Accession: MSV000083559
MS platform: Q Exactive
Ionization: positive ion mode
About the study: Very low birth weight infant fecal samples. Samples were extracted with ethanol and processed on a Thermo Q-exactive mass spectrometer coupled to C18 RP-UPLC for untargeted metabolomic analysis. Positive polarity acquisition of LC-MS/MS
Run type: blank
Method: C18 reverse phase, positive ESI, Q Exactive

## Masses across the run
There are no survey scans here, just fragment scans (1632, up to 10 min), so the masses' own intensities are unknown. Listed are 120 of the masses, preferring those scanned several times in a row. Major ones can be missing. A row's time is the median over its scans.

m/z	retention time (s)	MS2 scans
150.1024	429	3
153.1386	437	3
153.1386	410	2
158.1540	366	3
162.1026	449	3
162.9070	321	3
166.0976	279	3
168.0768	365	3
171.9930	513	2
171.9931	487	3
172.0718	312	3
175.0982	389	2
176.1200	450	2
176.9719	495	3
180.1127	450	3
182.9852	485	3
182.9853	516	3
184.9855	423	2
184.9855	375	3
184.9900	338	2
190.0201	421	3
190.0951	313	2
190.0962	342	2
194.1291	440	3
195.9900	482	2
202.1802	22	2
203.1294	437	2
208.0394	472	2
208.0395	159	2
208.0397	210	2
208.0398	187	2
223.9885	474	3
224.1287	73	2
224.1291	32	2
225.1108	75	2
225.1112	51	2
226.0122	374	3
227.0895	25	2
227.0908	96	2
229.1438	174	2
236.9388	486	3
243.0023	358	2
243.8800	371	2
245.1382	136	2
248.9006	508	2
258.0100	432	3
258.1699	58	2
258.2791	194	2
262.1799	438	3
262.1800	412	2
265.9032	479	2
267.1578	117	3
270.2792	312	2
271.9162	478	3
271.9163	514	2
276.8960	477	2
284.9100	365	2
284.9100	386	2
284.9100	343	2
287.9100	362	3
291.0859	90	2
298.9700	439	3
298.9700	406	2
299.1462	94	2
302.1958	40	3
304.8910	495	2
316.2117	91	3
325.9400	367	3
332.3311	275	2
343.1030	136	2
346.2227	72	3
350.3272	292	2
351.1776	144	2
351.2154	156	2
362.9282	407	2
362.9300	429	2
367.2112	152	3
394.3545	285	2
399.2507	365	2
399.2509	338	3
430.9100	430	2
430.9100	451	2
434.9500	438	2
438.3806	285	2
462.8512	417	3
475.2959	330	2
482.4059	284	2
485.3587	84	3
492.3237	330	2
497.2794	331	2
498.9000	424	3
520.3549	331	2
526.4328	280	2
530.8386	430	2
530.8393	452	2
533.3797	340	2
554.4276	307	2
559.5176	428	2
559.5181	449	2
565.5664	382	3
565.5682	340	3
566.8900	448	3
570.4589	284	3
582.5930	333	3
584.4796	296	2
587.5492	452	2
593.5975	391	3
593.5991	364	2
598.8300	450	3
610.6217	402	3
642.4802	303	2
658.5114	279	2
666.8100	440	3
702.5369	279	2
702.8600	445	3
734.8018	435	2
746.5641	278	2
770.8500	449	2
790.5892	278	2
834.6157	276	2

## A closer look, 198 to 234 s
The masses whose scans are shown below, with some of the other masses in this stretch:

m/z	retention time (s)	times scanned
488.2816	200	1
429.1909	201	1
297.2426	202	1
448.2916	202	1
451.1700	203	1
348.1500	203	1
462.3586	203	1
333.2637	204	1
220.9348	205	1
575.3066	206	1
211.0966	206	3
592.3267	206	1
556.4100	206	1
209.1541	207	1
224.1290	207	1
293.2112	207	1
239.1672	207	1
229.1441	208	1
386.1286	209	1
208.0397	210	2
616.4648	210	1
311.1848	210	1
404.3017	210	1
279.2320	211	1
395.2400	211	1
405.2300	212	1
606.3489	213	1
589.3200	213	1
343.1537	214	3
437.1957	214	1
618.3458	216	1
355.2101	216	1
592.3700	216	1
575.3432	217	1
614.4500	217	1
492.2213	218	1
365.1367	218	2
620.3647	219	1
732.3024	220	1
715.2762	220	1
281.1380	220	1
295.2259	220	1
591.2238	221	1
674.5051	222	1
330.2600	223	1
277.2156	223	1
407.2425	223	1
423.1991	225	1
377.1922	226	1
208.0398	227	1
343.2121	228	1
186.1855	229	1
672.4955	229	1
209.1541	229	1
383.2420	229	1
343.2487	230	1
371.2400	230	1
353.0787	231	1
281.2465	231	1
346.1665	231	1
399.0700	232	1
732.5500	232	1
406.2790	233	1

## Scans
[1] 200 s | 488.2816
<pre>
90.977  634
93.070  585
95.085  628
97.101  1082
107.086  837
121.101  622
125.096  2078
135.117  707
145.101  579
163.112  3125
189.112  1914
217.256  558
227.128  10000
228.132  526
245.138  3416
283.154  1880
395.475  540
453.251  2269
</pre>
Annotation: Ion formula probably C26H43NNaO4S+. Another ion of the same compound would help confirm this. Confidence 0.79.
Peak assignments:
- m/z 283.154 C16H22NNaO2+•
- m/z 245.138 C13H20NNaO2+•
- m/z 227.128 C12H19O4+
- m/z 189.112 C9H17O4+
- m/z 163.112 C11H15O+
- m/z 145.101 C11H13+
- m/z 135.117 C10H15+
- m/z 125.096 C8H13O+
- m/z 121.101 C9H13+
- m/z 107.086 C8H11+
- m/z 97.101 C7H13+
- m/z 95.085 C7H11+
- m/z 93.070 C7H9+

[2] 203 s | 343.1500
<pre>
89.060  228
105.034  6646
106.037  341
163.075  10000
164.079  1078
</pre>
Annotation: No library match. Tentative formulas, best first: C15H23N2O7+, score 0.47.

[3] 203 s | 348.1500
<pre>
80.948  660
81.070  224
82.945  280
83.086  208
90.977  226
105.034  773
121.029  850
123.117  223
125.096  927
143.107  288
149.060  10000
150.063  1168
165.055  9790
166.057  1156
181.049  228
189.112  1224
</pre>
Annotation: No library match. No formula scored well.

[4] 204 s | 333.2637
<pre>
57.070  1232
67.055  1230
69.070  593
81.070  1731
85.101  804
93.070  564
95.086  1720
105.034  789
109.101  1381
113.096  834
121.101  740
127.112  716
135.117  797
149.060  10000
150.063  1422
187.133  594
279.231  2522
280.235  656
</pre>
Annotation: Composition C18H37O5+; not identified further.

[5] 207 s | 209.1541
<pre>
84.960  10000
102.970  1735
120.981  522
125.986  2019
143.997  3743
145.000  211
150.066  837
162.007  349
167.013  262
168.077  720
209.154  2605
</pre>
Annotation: Composition C13H21O2+; not identified further. A better scan would help confirm this. Some main peaks are unassigned, so the spectrum may be mixed.

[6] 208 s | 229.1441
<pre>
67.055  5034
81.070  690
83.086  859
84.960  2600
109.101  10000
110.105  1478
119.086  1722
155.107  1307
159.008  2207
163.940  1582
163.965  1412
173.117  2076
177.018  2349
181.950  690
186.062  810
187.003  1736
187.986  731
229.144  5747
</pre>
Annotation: Likely formula C12H20O4 ([M+H]+, ion C12H21O4+). Confidence 0.87.
Peak assignments:
- m/z 229.144 C12H21O4+ precursor
- m/z 173.117 C9H17O3+ (loss of C3H4O)
- m/z 155.107 C9H15O2+ (loss of C3H6O2)
- m/z 119.086 C9H11+
- m/z 109.101 C8H13+ (loss of C4H8O4)
- m/z 83.086 C6H11+ (loss of C6H10O4)
- m/z 81.070 C6H9+ (loss of C6H12O4)
- m/z 67.055 C5H7+ (loss of C7H14O4)

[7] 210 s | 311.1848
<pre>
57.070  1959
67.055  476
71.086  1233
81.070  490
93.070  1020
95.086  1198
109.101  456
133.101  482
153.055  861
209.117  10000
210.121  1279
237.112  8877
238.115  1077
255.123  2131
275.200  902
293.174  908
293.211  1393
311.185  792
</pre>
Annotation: Likely formula C17H26O5 ([M+H]+, ion C17H27O5+). Confidence 0.84.
Peak assignments:
- m/z 311.185 C17H27O5+ precursor
- m/z 293.174 C17H25O4+ (loss of H2O)
- m/z 255.123 C13H19O5+ (loss of C4H8)
- m/z 237.112 C13H17O4+ (loss of C4H10O)
- m/z 209.117 C12H17O3+ (loss of C5H10O2)
- m/z 153.055 C8H9O3+ (loss of C9H18O2)
- m/z 133.101 C10H13+ (loss of C7H14O5)
- m/z 109.101 C8H13+
- m/z 95.086 C7H11+
- m/z 93.070 C7H9+
- m/z 81.070 C6H9+
- m/z 71.086 C5H11+
- m/z 67.055 C5H7+
- m/z 57.070 C4H9+

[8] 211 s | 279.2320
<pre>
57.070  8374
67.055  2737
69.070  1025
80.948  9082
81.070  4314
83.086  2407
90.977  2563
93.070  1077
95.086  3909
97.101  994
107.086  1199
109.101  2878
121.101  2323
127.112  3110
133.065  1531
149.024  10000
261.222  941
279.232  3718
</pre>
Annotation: Composition C18H31O2+; not identified further. Confidence 0.99.
Peak assignments:
- m/z 279.232 C18H31O2+ precursor
- m/z 261.222 C18H29O+ (loss of H2O)
- m/z 133.065 C9H9O+
- m/z 127.112 C8H15O+ (loss of C10H16O)
- m/z 121.101 C9H13+ (loss of C9H18O2)
- m/z 109.101 C8H13+ (loss of C10H18O2)
- m/z 107.086 C8H11+ (loss of C10H20O2)
- m/z 97.101 C7H13+ (loss of C11H18O2)
- m/z 95.086 C7H11+ (loss of C11H20O2)
- m/z 93.070 C7H9+ (loss of C11H22O2)
- m/z 83.086 C6H11+ (loss of C12H20O2)
- m/z 81.070 C6H9+ (loss of C12H22O2)
- m/z 69.070 C5H9+
- m/z 67.055 C5H7+
- m/z 57.070 C4H9+

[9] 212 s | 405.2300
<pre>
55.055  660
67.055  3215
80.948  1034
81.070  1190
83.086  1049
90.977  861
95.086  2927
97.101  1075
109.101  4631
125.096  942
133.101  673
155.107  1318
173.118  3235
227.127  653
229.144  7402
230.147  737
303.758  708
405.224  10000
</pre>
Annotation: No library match. No formula scored well. Small ions: 155.107 C9H15O2+, 133.101 C10H13+, 125.096 C8H13O+, 109.101 C8H13+, 97.101 C7H13+, 95.086 C7H11+, 83.086 C6H11+, 81.070 C6H9+, 67.055 C5H7+, 55.055 C4H7+.

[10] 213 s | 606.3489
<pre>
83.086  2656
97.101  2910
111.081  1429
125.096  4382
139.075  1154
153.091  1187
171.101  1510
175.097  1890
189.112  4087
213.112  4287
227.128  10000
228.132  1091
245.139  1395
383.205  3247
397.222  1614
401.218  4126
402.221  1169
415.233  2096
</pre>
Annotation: Ion formula probably C29H52NO12+.
Peak assignments:
- m/z 415.233 C21H35O8+ (loss of C8H17NO4)
- m/z 401.218 C20H33O8+
- m/z 397.222 C21H33O7+
- m/z 383.205 C20H31O7+
- m/z 245.139 C12H21O5+
- m/z 227.128 C12H19O4+
- m/z 213.112 C11H17O4+
- m/z 189.112 C9H17O4+
- m/z 175.097 C8H15O4+
- m/z 171.101 C9H15O3+
- m/z 153.091 C9H13O2+
- m/z 139.075 C8H11O2+
- m/z 125.096 C8H13O+
- m/z 111.081 C7H11O+
- m/z 97.101 C7H13+
- m/z 83.086 C6H11+

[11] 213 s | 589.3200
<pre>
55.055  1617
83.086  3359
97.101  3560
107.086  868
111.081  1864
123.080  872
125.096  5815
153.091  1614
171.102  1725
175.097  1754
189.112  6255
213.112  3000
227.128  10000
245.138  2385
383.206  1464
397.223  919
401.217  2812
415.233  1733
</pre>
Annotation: Ion formula probably C29H49O12+.
Peak assignments:
- m/z 415.233 C21H35O8+ (loss of C8H14O4)
- m/z 401.217 C20H33O8+ (loss of C9H16O4)
- m/z 397.223 C21H33O7+ (loss of C8H16O5)
- m/z 383.206 C20H31O7+
- m/z 245.138 C12H21O5+
- m/z 227.128 C12H19O4+
- m/z 213.112 C11H17O4+
- m/z 189.112 C9H17O4+
- m/z 175.097 C8H15O4+
- m/z 171.102 C9H15O3+
- m/z 153.091 C9H13O2+
- m/z 125.096 C8H13O+
- m/z 123.080 C8H11O+
- m/z 111.081 C7H11O+
- m/z 107.086 C8H11+
- m/z 97.101 C7H13+
- m/z 83.086 C6H11+
- m/z 55.055 C4H7+

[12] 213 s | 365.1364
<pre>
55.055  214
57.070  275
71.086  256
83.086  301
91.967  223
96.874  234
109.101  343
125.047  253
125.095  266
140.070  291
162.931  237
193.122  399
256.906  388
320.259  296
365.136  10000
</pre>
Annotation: Ion formula probably C20H22NaO5+. Confidence 0.68.
Peak assignments:
- m/z 365.136 C20H22NaO5+ precursor
- m/z 193.122 C12H17O2+ (loss of C8H5NaO3)
- m/z 125.095 C8H13O+
- m/z 109.101 C8H13+
- m/z 83.086 C6H11+
- m/z 71.086 C5H11+
- m/z 57.070 C4H9+
- m/z 55.055 C4H7+

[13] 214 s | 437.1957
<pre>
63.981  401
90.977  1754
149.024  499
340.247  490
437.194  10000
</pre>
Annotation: Ion formula probably C24H30NaO6+. A better scan would help confirm this.

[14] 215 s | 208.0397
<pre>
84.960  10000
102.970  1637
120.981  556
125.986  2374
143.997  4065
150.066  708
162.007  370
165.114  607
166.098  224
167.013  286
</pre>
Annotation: Likely calcium adduct ion: CaC7H10N3O2+. Confidence 0.80.

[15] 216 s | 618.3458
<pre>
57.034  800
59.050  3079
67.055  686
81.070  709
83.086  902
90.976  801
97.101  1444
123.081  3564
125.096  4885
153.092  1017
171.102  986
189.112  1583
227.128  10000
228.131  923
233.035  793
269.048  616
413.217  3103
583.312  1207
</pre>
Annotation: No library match. No formula scored well. Small ions: 153.092 C9H13O2+, 97.101 C7H13+, 83.086 C6H11+, 81.070 C6H9+, 67.055 C5H7+, 59.050 C3H7O+, 57.034 C3H5O+.

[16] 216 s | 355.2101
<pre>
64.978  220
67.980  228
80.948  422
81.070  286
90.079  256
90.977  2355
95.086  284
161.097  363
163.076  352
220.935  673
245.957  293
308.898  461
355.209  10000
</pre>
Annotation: Ion formula probably C19H31O6+. A better scan would help confirm this.

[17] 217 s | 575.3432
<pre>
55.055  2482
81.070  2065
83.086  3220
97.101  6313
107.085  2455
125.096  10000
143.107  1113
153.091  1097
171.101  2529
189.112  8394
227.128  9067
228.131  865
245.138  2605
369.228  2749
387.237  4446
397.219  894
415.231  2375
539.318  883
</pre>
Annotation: Ion formula probably C29H51O11+.
Peak assignments:
- m/z 415.231 C21H35O8+ (loss of C8H16O3)
- m/z 387.237 C20H35O7+ (loss of C9H16O4)
- m/z 369.228 C20H33O6+
- m/z 245.138 C12H21O5+
- m/z 227.128 C12H19O4+
- m/z 189.112 C9H17O4+
- m/z 171.101 C9H15O3+
- m/z 153.091 C9H13O2+
- m/z 143.107 C8H15O2+
- m/z 125.096 C8H13O+
- m/z 107.085 C8H11+
- m/z 97.101 C7H13+
- m/z 83.086 C6H11+
- m/z 81.070 C6H9+
- m/z 55.055 C4H7+

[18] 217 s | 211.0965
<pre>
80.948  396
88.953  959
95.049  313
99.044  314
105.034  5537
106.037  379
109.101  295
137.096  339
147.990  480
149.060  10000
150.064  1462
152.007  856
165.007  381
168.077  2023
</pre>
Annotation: [M+H]+ of C11H14O4; best candidate, uncertain: 2-(2-Hydroxyethoxy)ethyl benzoate, O=C(OCCOCCO)c1ccccc1. Confidence 0.57.
Peak assignments:
- m/z 149.060 C9H9O2+ (loss of C2H6O2)
- m/z 105.034 C7H5O+ (loss of C4H10O3)
Possible structures for C11H14O4 [M+H]+ (probability):
- 2-(2-Hydroxyethoxy)ethyl benzoate, O=C(OCCOCCO)c1ccccc1 57%
- none of these 43%

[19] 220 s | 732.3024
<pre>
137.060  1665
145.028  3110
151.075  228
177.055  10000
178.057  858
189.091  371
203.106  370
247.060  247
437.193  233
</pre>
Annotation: [M+NH4]+ of C40H42O12; best candidate, uncertain: COc1cc(C=CC(=O)OCC(Cc2ccc(O)c(OC)c2)C(COC(=O)C=Cc2ccc(O)c(OC)c2)Cc2ccc(O)c(OC)c2)ccc1O. Confidence 0.64.
Peak assignments:
- m/z 177.055 C10H9O3+
- m/z 145.028 C9H5O2+
- m/z 137.060 C8H9O2+
Possible structures for C40H42O12 [M+NH4]+ (probability):
- COc1cc(C=CC(=O)OCC(Cc2ccc(O)c(OC)c2)C(COC(=O)C=Cc2ccc(O)c(OC)c2)Cc2ccc(O)c(OC)c2)ccc1O 64%
- COc1ccc(C=CC(=O)OCC(Cc2ccc(O)c(OC)c2)C(COC(=O)C=Cc2ccc(O)c(OC)c2)Cc2ccc(O)c(OC)c2)cc1O 7%
- none of these 29%

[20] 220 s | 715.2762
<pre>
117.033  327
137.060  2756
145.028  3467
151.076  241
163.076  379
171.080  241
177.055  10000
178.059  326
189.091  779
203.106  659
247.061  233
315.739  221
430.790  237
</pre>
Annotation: Comes out with scan 19, and together they fit one molecule, C40H42O12, as [M+NH4]+ there and [M+H]+ here. The ion is then C40H43O12+.
Peak assignments:
- m/z 203.106 C13H15O2+
- m/z 189.091 C12H13O2+
- m/z 177.055 C10H9O3+
- m/z 145.028 C9H5O2+
- m/z 137.060 C8H9O2+

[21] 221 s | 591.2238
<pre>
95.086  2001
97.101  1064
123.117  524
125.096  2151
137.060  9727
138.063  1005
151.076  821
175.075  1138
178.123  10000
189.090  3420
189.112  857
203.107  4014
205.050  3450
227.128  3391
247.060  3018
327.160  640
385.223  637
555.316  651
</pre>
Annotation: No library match. Tentative formulas, best first: C21H39N2O17+, score 0.14. Small ions: 125.096 C8H13O+, 123.117 C9H15+, 97.101 C7H13+, 95.086 C7H11+.

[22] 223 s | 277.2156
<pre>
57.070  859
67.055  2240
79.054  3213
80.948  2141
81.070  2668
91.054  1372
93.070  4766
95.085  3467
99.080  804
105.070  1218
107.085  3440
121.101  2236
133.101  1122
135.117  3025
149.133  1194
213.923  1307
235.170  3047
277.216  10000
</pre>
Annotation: Composition C18H29O2+; not identified further. Confidence 1.00. Likely class: Fatty Acyls.
Peak assignments:
- m/z 277.216 C18H29O2+ precursor
- m/z 235.170 C15H23O2+ (loss of C3H6)
- m/z 149.133 C11H17+ (loss of C7H12O2)
- m/z 135.117 C10H15+ (loss of C8H14O2)
- m/z 133.101 C10H13+ (loss of C8H16O2)
- m/z 121.101 C9H13+ (loss of C9H16O2)
- m/z 107.085 C8H11+ (loss of C10H18O2)
- m/z 105.070 C8H9+ (loss of C10H20O2)
- m/z 99.080 C6H11O+ (loss of C12H18O)
- m/z 95.085 C7H11+ (loss of C11H18O2)
- m/z 93.070 C7H9+ (loss of C11H20O2)
- m/z 91.054 C7H7+ (loss of C11H22O2)
- m/z 81.070 C6H9+ (loss of C12H20O2)
- m/z 79.054 C6H7+ (loss of C12H22O2)
- m/z 67.055 C5H7+
- m/z 57.070 C4H9+

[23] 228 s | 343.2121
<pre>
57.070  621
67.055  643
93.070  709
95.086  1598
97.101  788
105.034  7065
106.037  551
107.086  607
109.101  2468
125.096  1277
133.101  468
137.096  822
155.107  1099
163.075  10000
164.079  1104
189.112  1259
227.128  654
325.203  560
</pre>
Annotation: Ion formula probably C18H31O6+. Confidence 0.81.
Peak assignments:
- m/z 325.203 C18H29O5+ (loss of H2O)
- m/z 227.128 C12H19O4+ (loss of C6H12O2)
- m/z 189.112 C9H17O4+ (loss of C9H14O2)
- m/z 163.075 C10H11O2+
- m/z 155.107 C9H15O2+ (loss of C9H16O4)
- m/z 137.096 C9H13O+
- m/z 133.101 C10H13+
- m/z 125.096 C8H13O+
- m/z 109.101 C8H13+
- m/z 107.086 C8H11+
- m/z 105.034 C7H5O+
- m/z 97.101 C7H13+
- m/z 95.086 C7H11+
- m/z 93.070 C7H9+
- m/z 67.055 C5H7+
- m/z 57.070 C4H9+

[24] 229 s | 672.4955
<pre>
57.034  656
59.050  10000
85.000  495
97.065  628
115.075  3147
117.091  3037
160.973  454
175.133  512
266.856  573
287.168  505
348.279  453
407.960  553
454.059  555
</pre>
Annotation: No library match. Tentative formulas, best first: C39H66N3O6+, score 0.10. Small ions: 59.050 C3H7O+, 57.034 C3H5O+.

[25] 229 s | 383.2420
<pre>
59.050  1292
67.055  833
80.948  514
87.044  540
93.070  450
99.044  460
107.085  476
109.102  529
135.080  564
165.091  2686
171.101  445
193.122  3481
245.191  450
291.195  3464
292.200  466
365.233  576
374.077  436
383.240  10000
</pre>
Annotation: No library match. Tentative formulas, best first: C21H35O6+, score 0.88. If C21H35O6+: peaks explained: 365.233 C21H33O5+, 291.195 C18H27O3+, 245.191 C17H25O+, 193.122 C12H17O2+, 171.101 C9H15O3+, 165.091 C10H13O2+, 135.080 C9H11O+, 109.102 C8H13+, 107.085 C8H11+, 99.044 C5H7O2+, 93.070 C7H9+, 87.044 C4H7O2+, 67.055 C5H7+, 59.050 C3H7O+. Neutral losses: H2O to 365.233.

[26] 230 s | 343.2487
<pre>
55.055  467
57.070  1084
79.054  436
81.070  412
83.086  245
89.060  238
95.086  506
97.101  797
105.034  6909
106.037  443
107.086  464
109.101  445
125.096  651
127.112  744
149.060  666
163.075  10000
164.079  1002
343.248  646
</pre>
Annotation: Ion formula probably C19H35O5+. Confidence 0.51.
Peak assignments:
- m/z 343.248 C19H35O5+ precursor
- m/z 163.075 C10H11O2+
- m/z 149.060 C9H9O2+
- m/z 127.112 C8H15O+
- m/z 125.096 C8H13O+
- m/z 109.101 C8H13+
- m/z 107.086 C8H11+
- m/z 105.034 C7H5O+
- m/z 97.101 C7H13+
- m/z 95.086 C7H11+
- m/z 81.070 C6H9+
- m/z 79.054 C6H7+
- m/z 57.070 C4H9+
- m/z 55.055 C4H7+

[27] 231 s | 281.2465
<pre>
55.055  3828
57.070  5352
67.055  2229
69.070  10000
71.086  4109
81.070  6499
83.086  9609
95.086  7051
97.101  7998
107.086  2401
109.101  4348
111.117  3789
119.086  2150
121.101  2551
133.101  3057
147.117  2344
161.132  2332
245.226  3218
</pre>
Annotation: Composition C18H33O2+; not identified further. Confidence 1.00.
Peak assignments:
- m/z 245.226 C18H29+ (loss of 2 H2O)
- m/z 147.117 C11H15+
- m/z 133.101 C10H13+
- m/z 121.101 C9H13+ (loss of C9H20O2)
- m/z 119.086 C9H11+
- m/z 111.117 C8H15+ (loss of C10H18O2)
- m/z 109.101 C8H13+ (loss of C10H20O2)
- m/z 107.086 C8H11+ (loss of C10H22O2)
- m/z 97.101 C7H13+ (loss of C11H20O2)
- m/z 95.086 C7H11+ (loss of C11H22O2)
- m/z 83.086 C6H11+ (loss of C12H22O2)
- m/z 81.070 C6H9+
- m/z 71.086 C5H11+
- m/z 69.070 C5H9+
- m/z 67.055 C5H7+
- m/z 57.070 C4H9+
- m/z 55.055 C4H7+

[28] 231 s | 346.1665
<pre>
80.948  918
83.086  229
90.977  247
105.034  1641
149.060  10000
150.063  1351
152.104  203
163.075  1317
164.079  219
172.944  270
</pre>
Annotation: Likely formula C19H20O5 ([M+NH4]+, ion C19H24NO5+). Confidence 0.96.
Peak assignments:
- m/z 163.075 C10H11O2+ (loss of C9H13NO3)
- m/z 149.060 C9H9O2+ (loss of C10H15NO3)
- m/z 105.034 C7H5O+
Possible structures for C19H20O5 [M+NH4]+ (probability):
- 3-(2-benzoyloxyethoxy)propyl benzoate, O=C(OCCCOCCOC(=O)c1ccccc1)c1ccccc1 29%
- 2-(2-benzoyloxypropoxy)ethyl benzoate, CC(COCCOC(=O)c1ccccc1)OC(=O)c1ccccc1 20%
- 2-(1-benzoyloxypropan-2-yloxy)ethyl benzoate, CC(COC(=O)c1ccccc1)OCCOC(=O)c1ccccc1 6%
- none of these 45%

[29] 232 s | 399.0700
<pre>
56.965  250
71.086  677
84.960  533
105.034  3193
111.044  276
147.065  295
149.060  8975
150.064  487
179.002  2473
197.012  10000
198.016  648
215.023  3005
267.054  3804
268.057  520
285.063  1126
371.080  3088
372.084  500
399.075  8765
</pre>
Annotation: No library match. Tentative formulas, best first: C12H19N2O11S+, score 0.15. Small ions: 71.086 C5H11+.

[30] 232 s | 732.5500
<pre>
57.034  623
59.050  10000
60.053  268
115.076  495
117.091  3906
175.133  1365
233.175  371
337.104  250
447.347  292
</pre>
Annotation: [M+NH4]+ of C36H74O13: PPG (12), CC(O)COC(C)COC(C)COC(C)COC(C)COC(C)COC(C)COC(C)COC(C)COC(C)COC(C)COC(C)CO. Confidence 0.95. Likely class: Organooxygen compounds.
Peak assignments:
- m/z 175.133 C9H19O3+
- m/z 117.091 C6H13O2+
- m/z 115.076 C6H11O2+
- m/z 59.050 C3H7O+
- m/z 57.034 C3H5O+
Possible structures for C36H74O13 [M+NH4]+ (probability):
- PPG (12), CC(O)COC(C)COC(C)COC(C)COC(C)COC(C)COC(C)COC(C)COC(C)COC(C)COC(C)COC(C)CO 95%
- none of these 5%

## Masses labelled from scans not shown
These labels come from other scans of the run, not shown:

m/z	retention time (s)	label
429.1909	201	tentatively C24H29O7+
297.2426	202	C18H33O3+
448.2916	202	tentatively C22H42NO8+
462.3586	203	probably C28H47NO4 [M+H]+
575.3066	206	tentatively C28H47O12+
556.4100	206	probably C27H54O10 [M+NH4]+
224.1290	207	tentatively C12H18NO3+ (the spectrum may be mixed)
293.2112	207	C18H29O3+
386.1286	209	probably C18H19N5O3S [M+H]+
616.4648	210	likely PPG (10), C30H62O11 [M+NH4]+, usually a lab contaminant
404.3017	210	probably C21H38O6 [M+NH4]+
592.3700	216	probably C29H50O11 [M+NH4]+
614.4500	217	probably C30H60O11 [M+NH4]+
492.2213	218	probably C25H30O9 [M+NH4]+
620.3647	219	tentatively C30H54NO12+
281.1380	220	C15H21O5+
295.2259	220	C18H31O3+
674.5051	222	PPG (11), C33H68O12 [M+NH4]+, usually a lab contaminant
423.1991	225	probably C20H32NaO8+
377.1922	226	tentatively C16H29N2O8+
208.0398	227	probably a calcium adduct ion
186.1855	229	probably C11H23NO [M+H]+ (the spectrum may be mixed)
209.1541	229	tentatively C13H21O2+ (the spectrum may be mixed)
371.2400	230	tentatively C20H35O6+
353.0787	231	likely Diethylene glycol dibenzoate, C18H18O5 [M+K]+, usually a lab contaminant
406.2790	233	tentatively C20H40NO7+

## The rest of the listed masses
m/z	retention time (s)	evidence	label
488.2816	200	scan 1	tentatively C26H43NNaO4S+
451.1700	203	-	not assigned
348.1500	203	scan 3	not assigned
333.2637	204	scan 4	probably C18H37O5+
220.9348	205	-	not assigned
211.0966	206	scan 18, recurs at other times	tentatively 2-(2-Hydroxyethoxy)ethyl benzoate, C11H14O4 [M+H]+, usually a lab contaminant (perhaps background, or a peak's tail)
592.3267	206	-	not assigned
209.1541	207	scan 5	probably C13H21O2+ (the spectrum may be mixed)
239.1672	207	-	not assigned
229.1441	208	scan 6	probably C12H20O4 [M+H]+
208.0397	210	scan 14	probably a calcium adduct ion
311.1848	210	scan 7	probably C17H26O5 [M+H]+
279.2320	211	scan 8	C18H31O2+
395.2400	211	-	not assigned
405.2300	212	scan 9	not assigned
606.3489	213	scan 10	tentatively C29H52NO12+
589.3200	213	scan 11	tentatively C29H49O12+
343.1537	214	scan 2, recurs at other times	not assigned (perhaps background, or a peak's tail)
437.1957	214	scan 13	tentatively C24H30NaO6+
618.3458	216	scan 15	not assigned
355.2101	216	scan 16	tentatively C19H31O6+
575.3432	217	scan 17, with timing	probably [M+H]+ of the molecule that gives 592.3700 (C29H50O11)
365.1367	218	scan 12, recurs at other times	tentatively C20H22NaO5+ (perhaps background, or a peak's tail)
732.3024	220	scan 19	tentatively COc1cc(C=CC(=O)OCC(Cc2ccc(O)c(OC)c2)C(COC(=O)C=Cc2ccc(O)c(OC)c2)Cc2ccc(O)c(OC)c2)ccc1O, C40H42O12 [M+NH4]+
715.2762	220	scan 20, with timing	probably [M+H]+ of the molecule that gives 732.3024 (C40H42O12)
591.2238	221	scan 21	not assigned
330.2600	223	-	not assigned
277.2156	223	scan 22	C18H29O2+
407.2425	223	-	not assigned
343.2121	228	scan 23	tentatively C18H31O6+
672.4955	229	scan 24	not assigned
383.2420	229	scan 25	not assigned
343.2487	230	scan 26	tentatively C19H35O5+
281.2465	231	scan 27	C18H33O2+
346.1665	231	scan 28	probably C19H20O5 [M+NH4]+
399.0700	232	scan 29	not assigned
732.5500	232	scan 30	PPG (12), C36H74O13 [M+NH4]+, usually a lab contaminant

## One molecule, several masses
- At 216 s, 2 masses probably come from one molecule, C29H50O11: 592.3700 [M+NH4]+ and 575.3432 [M+H]+.
- At 220 s, 2 masses probably come from one molecule, tentatively COc1cc(C=CC(=O)OCC(Cc2ccc(O)c(OC)c2)C(COC(=O)C=Cc2ccc(O)c(OC)c2)Cc2ccc(O)c(OC)c2)ccc1O (C40H42O12): 732.3024 [M+NH4]+ and 715.2762 [M+H]+.